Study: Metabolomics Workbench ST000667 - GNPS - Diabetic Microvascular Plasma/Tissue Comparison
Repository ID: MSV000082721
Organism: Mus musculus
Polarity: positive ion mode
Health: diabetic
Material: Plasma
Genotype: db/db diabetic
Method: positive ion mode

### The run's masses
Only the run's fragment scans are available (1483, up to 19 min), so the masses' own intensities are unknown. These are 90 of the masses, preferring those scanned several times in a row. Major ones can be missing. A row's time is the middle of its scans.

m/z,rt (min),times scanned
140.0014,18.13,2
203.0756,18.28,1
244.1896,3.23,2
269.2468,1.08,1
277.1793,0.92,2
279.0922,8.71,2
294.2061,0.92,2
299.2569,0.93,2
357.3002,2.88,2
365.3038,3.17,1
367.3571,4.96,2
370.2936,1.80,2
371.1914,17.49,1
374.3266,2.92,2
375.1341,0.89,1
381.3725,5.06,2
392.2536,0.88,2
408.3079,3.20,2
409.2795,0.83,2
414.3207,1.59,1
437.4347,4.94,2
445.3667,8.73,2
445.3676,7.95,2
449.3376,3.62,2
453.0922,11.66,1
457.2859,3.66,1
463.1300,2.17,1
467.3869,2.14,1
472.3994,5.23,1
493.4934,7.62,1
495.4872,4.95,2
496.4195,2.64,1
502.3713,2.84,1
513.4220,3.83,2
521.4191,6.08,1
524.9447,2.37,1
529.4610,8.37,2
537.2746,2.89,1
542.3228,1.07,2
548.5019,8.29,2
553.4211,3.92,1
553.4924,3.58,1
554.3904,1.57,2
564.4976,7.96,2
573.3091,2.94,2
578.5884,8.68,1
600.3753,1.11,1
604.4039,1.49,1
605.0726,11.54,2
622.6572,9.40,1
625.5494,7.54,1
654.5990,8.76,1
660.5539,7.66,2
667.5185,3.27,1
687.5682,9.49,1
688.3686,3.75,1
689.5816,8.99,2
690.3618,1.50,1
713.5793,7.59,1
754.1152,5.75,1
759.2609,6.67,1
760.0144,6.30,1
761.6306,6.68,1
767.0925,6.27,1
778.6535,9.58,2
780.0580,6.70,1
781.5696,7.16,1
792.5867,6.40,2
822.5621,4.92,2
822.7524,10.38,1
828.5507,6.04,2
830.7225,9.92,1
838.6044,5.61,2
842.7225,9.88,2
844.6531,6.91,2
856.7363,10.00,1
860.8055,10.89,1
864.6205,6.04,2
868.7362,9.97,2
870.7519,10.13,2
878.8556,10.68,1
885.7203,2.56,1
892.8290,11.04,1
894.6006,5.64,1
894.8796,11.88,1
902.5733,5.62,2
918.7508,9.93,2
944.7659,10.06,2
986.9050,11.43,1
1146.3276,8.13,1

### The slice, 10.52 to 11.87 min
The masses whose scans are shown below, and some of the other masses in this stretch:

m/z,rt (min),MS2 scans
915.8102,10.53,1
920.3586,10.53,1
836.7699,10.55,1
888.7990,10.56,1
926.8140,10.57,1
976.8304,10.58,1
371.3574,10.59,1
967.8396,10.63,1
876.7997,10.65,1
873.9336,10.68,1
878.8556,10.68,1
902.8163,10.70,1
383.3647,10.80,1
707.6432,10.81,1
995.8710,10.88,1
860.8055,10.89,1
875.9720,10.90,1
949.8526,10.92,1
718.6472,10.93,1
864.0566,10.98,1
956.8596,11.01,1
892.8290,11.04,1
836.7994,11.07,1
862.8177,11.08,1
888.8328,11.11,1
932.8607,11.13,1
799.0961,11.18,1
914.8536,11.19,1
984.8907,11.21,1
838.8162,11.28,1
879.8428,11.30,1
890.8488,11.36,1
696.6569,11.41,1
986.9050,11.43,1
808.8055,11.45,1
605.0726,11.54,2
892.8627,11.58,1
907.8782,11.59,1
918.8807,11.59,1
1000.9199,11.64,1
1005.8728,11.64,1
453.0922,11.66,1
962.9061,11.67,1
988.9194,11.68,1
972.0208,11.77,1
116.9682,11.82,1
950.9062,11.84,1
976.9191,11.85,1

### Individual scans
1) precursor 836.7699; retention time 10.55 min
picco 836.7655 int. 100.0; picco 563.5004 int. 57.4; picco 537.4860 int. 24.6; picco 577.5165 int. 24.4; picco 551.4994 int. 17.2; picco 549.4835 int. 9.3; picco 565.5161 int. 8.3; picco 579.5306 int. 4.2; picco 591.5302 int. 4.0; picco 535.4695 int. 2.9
Level 3: TG 49:1 | C52H98O6 | [M+NH4]+.
Peak assignments:
836.7655 C52H102NO6+ precursor
577.5165 C37H69O4+
565.5161 C36H69O4+
563.5004 C36H67O4+
537.4860 C34H65O4+
535.4695 C34H63O4+

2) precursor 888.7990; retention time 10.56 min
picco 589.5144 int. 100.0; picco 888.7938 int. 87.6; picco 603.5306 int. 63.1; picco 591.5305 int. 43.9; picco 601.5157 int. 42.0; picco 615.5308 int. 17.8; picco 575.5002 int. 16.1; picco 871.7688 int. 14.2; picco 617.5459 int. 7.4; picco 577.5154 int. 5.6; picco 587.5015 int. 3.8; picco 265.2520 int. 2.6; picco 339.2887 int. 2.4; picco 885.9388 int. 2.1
triacylglycerol; TG 53:3; C56H102O6; [M+NH4]+. Only the total of carbons and double bonds is known.
Peak assignments:
888.7938 C56H106NO6+ precursor
601.5157 C39H69O4+
575.5002 C37H67O4+

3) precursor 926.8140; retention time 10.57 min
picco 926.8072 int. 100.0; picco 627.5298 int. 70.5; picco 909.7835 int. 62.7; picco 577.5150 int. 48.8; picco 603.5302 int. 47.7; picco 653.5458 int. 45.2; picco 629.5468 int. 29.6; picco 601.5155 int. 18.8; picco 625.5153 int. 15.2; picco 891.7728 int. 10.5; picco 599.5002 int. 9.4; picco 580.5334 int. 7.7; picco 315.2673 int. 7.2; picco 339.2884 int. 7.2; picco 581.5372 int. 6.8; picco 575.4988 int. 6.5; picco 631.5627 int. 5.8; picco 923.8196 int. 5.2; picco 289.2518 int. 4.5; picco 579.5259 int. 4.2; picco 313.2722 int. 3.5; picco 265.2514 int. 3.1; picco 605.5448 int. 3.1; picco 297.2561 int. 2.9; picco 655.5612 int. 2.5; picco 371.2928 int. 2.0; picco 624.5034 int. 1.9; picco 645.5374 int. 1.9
Level 4: C59H108NO6+.
Peak assignments:
926.8072 C59H108NO6+ precursor
631.5627 C41H75O4+
629.5468 C41H73O4+
625.5153 C41H69O4+
601.5155 C39H69O4+
599.5002 C39H67O4+
580.5334 C36H70NO4+
339.2884 C21H39O3+
315.2673 C22H35O+
313.2722 C19H37O3+
297.2561 C22H33+
289.2518 C20H33O+
265.2514 C18H33O+

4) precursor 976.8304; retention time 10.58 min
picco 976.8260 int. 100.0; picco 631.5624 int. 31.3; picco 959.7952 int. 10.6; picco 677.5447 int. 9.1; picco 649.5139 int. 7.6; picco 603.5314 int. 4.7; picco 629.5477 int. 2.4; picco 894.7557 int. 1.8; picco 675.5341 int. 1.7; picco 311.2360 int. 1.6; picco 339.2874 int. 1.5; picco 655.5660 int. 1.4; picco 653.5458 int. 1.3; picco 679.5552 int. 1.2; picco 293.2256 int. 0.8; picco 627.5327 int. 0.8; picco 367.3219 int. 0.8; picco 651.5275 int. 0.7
Composition C63H110NO6+; not identified further.
Peak assignments:
976.8260 C63H110NO6+ precursor
894.7557 C57H100NO6+ (C6H10 lost)
675.5341 C45H71O4+
655.5660 C43H75O4+
631.5624 C41H75O4+
629.5477 C41H73O4+
603.5314 C39H71O4+
339.2874 C21H39O3+
311.2360 C22H31O+

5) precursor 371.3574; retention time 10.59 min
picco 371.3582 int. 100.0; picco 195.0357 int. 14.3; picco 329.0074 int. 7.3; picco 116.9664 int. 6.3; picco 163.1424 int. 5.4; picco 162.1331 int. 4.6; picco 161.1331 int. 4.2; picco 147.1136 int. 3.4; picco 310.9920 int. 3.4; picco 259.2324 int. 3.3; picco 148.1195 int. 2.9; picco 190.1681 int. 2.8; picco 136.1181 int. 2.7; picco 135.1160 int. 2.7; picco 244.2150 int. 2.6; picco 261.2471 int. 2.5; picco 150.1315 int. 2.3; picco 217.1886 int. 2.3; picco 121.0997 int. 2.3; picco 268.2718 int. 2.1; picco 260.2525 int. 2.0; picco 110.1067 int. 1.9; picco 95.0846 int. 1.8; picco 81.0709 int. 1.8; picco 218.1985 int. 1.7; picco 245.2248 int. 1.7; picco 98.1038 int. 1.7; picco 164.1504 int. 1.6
By mass alone: 161.1331 C12H17+, 81.0709 C6H9+. Formula: undetermined. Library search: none.

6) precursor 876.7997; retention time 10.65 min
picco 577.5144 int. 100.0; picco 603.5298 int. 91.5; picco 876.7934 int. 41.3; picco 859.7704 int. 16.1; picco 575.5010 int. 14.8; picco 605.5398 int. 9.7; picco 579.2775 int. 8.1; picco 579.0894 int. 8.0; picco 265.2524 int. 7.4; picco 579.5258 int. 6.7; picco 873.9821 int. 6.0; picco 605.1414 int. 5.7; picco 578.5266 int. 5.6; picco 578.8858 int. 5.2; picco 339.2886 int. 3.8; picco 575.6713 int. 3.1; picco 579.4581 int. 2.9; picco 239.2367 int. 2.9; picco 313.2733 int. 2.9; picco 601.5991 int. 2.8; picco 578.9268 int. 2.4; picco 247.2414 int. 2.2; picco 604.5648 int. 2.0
Lipid: TG 52:2 (C55H102O6, [M+NH4]+).
Peak assignments:
876.7934 C55H106NO6+ precursor
859.7704 C55H103O6+ (NH3 lost)
575.5010 C37H67O4+
265.2524 C18H33O+

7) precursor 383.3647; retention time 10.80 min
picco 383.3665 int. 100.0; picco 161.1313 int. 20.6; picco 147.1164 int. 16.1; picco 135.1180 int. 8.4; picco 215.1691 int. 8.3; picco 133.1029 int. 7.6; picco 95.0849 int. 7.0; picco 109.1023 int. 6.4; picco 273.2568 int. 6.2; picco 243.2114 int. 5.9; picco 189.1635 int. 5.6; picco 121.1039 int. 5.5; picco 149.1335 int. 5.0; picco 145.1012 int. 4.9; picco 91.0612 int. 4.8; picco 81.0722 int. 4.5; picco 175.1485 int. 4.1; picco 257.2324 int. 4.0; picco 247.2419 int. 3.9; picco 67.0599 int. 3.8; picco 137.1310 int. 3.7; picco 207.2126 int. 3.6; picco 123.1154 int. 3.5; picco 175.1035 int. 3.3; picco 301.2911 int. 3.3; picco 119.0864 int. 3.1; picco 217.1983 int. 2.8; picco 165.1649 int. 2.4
By mass alone: 149.1335 C11H17+, 147.1164 C11H15+, 145.1012 C11H13+, 119.0864 C9H11+, 95.0849 C7H11+. Formula: undetermined. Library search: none.

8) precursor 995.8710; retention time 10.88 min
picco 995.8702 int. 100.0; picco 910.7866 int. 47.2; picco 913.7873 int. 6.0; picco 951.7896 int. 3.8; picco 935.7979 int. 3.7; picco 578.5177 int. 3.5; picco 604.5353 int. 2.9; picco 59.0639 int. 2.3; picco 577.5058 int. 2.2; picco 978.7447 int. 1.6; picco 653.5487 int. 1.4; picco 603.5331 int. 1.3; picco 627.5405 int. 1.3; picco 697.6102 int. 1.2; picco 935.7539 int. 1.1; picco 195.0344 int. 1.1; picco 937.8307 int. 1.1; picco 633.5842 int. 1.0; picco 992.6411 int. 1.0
Composition C63H115N2O6+; not identified further. Another ion of the same compound would help confirm this.
Peak assignments:
995.8702 C63H115N2O6+ precursor
913.7873 C61H103NO4+•
910.7866 C58H104NO6+ (C5H11N lost)

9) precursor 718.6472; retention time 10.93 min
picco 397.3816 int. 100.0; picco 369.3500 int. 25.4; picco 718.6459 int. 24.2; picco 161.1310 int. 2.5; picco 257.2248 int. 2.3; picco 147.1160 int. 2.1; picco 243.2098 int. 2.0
[M+NH4]+ of C49H80O2; a weak lead is SE 29:1/20:4, CCC=CCC=CCC=CCC=CCCCCCCC(=O)OC1CCC2(C)C(=CCC3C2CCC2(C)C(C(C)CCC(CC)C(C)C)CCC32)C1 or something close to it.
Peak assignments:
718.6459 C49H84NO2+ precursor
397.3816 C29H49+
369.3500 C27H45+

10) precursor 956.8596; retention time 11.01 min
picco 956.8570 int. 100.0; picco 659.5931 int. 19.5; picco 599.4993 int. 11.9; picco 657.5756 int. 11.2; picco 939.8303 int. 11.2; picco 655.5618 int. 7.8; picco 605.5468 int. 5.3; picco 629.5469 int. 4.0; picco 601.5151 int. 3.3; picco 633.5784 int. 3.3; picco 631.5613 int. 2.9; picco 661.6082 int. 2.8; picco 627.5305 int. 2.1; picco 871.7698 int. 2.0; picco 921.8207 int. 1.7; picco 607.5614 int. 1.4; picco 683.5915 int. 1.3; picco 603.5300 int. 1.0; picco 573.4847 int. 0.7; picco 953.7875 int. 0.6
The ion is best explained as C61H114NO6+.
Peak assignments:
956.8570 C61H114NO6+ precursor
871.7698 C56H103O6+ (C5H11N lost)
633.5784 C41H77O4+
629.5469 C41H73O4+
605.5468 C39H73O4+

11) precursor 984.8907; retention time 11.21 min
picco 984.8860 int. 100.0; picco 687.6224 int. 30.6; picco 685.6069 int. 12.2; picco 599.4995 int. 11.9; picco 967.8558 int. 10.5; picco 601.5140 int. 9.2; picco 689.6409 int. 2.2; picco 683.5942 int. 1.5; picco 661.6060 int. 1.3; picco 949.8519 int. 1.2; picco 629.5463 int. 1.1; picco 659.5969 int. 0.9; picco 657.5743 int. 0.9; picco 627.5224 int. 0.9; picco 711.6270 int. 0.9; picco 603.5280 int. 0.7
Level 4: C63H118NO6+.
Peak assignments:
984.8860 C63H118NO6+ precursor
689.6409 C45H85O4+
683.5942 C45H79O4+

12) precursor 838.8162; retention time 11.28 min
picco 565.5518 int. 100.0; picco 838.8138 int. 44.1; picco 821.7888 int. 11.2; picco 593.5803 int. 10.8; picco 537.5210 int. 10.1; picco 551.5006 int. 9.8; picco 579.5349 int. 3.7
Lipid TG O-50:0 (C53H104O5, [M+NH4]+), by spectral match.
Peak assignments:
838.8138 C53H108NO5+ precursor
537.5210 C35H69O3+

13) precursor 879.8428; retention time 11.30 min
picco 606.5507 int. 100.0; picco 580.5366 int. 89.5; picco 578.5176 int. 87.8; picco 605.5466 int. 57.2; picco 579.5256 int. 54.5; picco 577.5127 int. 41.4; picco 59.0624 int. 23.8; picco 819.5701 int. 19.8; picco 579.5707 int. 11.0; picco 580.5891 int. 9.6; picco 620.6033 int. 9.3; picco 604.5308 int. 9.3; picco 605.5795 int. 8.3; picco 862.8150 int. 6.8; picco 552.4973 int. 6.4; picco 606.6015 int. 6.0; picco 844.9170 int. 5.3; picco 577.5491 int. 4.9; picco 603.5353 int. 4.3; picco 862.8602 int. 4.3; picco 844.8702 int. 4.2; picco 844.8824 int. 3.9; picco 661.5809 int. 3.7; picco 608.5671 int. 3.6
Best ion formula, uncertain: C55H111N2O5+. Another ion of the same compound would help confirm this.

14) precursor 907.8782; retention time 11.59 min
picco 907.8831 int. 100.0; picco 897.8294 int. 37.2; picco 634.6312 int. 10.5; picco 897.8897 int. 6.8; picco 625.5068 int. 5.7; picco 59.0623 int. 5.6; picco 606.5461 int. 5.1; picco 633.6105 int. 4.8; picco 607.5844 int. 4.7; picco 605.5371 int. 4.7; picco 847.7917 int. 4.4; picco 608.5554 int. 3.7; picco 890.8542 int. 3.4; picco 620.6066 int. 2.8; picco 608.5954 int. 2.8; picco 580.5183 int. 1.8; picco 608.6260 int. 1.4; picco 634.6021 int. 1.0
Best ion formula, uncertain: C57H115N2O5+. Another ion of the same compound would help confirm this.

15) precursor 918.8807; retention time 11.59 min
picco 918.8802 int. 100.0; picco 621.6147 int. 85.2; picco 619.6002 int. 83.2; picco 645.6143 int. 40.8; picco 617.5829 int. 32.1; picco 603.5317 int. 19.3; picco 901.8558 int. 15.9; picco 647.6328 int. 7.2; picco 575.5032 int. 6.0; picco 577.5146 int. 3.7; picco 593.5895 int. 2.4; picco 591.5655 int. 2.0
Best ion formula, uncertain: C59H116NO5+.
Peak assignments:
918.8802 C59H116NO5+ precursor
901.8558 C59H113O5+ (NH3 lost)
647.6328 C43H83O3+
645.6143 C43H81O3+
621.6147 C41H81O3+
619.6002 C41H79O3+
617.5829 C41H77O3+

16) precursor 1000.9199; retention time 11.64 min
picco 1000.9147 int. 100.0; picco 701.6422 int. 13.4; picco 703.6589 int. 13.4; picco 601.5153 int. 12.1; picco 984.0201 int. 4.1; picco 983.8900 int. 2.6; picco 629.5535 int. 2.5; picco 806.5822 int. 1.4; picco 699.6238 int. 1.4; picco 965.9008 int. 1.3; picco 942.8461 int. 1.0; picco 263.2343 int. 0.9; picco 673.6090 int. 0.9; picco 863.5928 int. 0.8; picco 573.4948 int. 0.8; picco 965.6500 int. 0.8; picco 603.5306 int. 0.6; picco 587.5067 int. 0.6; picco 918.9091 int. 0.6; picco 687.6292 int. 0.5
Level 3: TG 61:3 | C64H118O6 | [M+NH4]+.
Peak assignments:
942.8461 C60H112NO6+ (C4H10 lost)
703.6589 C46H87O4+
701.6422 C46H85O4+
687.6292 C45H83O4+
673.6090 C44H81O4+
629.5535 C41H73O4+
587.5067 C38H67O4+

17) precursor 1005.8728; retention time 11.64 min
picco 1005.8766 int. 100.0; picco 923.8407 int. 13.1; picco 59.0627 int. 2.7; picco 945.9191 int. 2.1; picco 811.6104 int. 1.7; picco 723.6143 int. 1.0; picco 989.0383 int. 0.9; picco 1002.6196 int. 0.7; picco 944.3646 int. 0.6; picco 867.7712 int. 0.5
Appears at about the same time as scan 16, and together they fit one molecule, C64H118O6, as [M+NH4]+ there and [M+Na]+ here. That would make the ion C64H118NaO6+.

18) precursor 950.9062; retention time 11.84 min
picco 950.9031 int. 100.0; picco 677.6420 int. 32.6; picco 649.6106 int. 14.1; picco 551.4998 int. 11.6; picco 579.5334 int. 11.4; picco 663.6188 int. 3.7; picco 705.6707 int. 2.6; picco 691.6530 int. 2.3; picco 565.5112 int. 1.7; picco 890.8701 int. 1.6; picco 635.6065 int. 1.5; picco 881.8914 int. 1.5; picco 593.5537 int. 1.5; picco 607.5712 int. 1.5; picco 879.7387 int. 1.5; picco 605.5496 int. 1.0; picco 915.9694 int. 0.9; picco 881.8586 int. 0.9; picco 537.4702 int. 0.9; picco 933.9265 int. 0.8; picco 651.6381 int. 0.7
Lipid: TG 57:0 (C60H116O6, [M+NH4]+).
Peak assignments:
950.9031 C60H120NO6+ precursor
881.8914 C57H117O5+ (C3H3NO lost)
677.6420 C44H85O4+
649.6106 C42H81O4+
593.5537 C38H73O4+
579.5334 C37H71O4+

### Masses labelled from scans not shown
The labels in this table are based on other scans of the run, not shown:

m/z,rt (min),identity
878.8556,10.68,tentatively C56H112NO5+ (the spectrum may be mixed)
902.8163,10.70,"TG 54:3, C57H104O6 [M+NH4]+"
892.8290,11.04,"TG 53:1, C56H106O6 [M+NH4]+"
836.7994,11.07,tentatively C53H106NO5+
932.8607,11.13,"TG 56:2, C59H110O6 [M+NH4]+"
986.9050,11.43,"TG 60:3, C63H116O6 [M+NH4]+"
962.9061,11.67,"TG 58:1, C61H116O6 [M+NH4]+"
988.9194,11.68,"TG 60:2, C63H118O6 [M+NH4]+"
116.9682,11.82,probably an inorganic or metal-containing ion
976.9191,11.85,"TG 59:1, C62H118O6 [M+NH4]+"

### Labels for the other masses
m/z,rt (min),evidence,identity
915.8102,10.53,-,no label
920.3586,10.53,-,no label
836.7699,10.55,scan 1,"TG 49:1, C52H98O6 [M+NH4]+"
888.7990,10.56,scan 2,"TG 53:3, C56H102O6 [M+NH4]+"
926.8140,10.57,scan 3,C59H108NO6+
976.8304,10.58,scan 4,C63H110NO6+
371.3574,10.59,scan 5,no label
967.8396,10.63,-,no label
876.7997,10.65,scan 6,"TG 52:2, C55H102O6 [M+NH4]+"
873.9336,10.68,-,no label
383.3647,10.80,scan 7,no label
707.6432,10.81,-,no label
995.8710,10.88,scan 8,probably C63H115N2O6+
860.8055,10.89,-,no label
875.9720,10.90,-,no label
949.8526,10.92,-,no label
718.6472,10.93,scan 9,"tentatively SE 29:1/20:4 or an isomer, C49H80O2 [M+NH4]+"
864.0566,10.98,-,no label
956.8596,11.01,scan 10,C61H114NO6+
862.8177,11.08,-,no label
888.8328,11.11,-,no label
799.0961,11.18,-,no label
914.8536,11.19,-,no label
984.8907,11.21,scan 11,C63H118NO6+
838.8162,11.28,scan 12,"putatively TG O-50:0, C53H104O5 [M+NH4]+"
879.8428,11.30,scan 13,tentatively C55H111N2O5+
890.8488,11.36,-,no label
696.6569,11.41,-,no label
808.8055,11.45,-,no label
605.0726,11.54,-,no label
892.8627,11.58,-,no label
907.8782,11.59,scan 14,tentatively C57H115N2O5+
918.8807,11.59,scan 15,tentatively C59H116NO5+
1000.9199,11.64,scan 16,"TG 61:3, C64H118O6 [M+NH4]+"
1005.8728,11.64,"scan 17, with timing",probably [M+Na]+ of the molecule that gives 1000.9199 (TG 61:3)
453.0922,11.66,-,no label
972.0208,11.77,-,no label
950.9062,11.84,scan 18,"TG 57:0, C60H116O6 [M+NH4]+"

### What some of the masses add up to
- At 11.64 min, 2 masses probably come from one molecule, TG 61:3 (C64H118O6): 1000.9199 [M+NH4]+ and 1005.8728 [M+Na]+.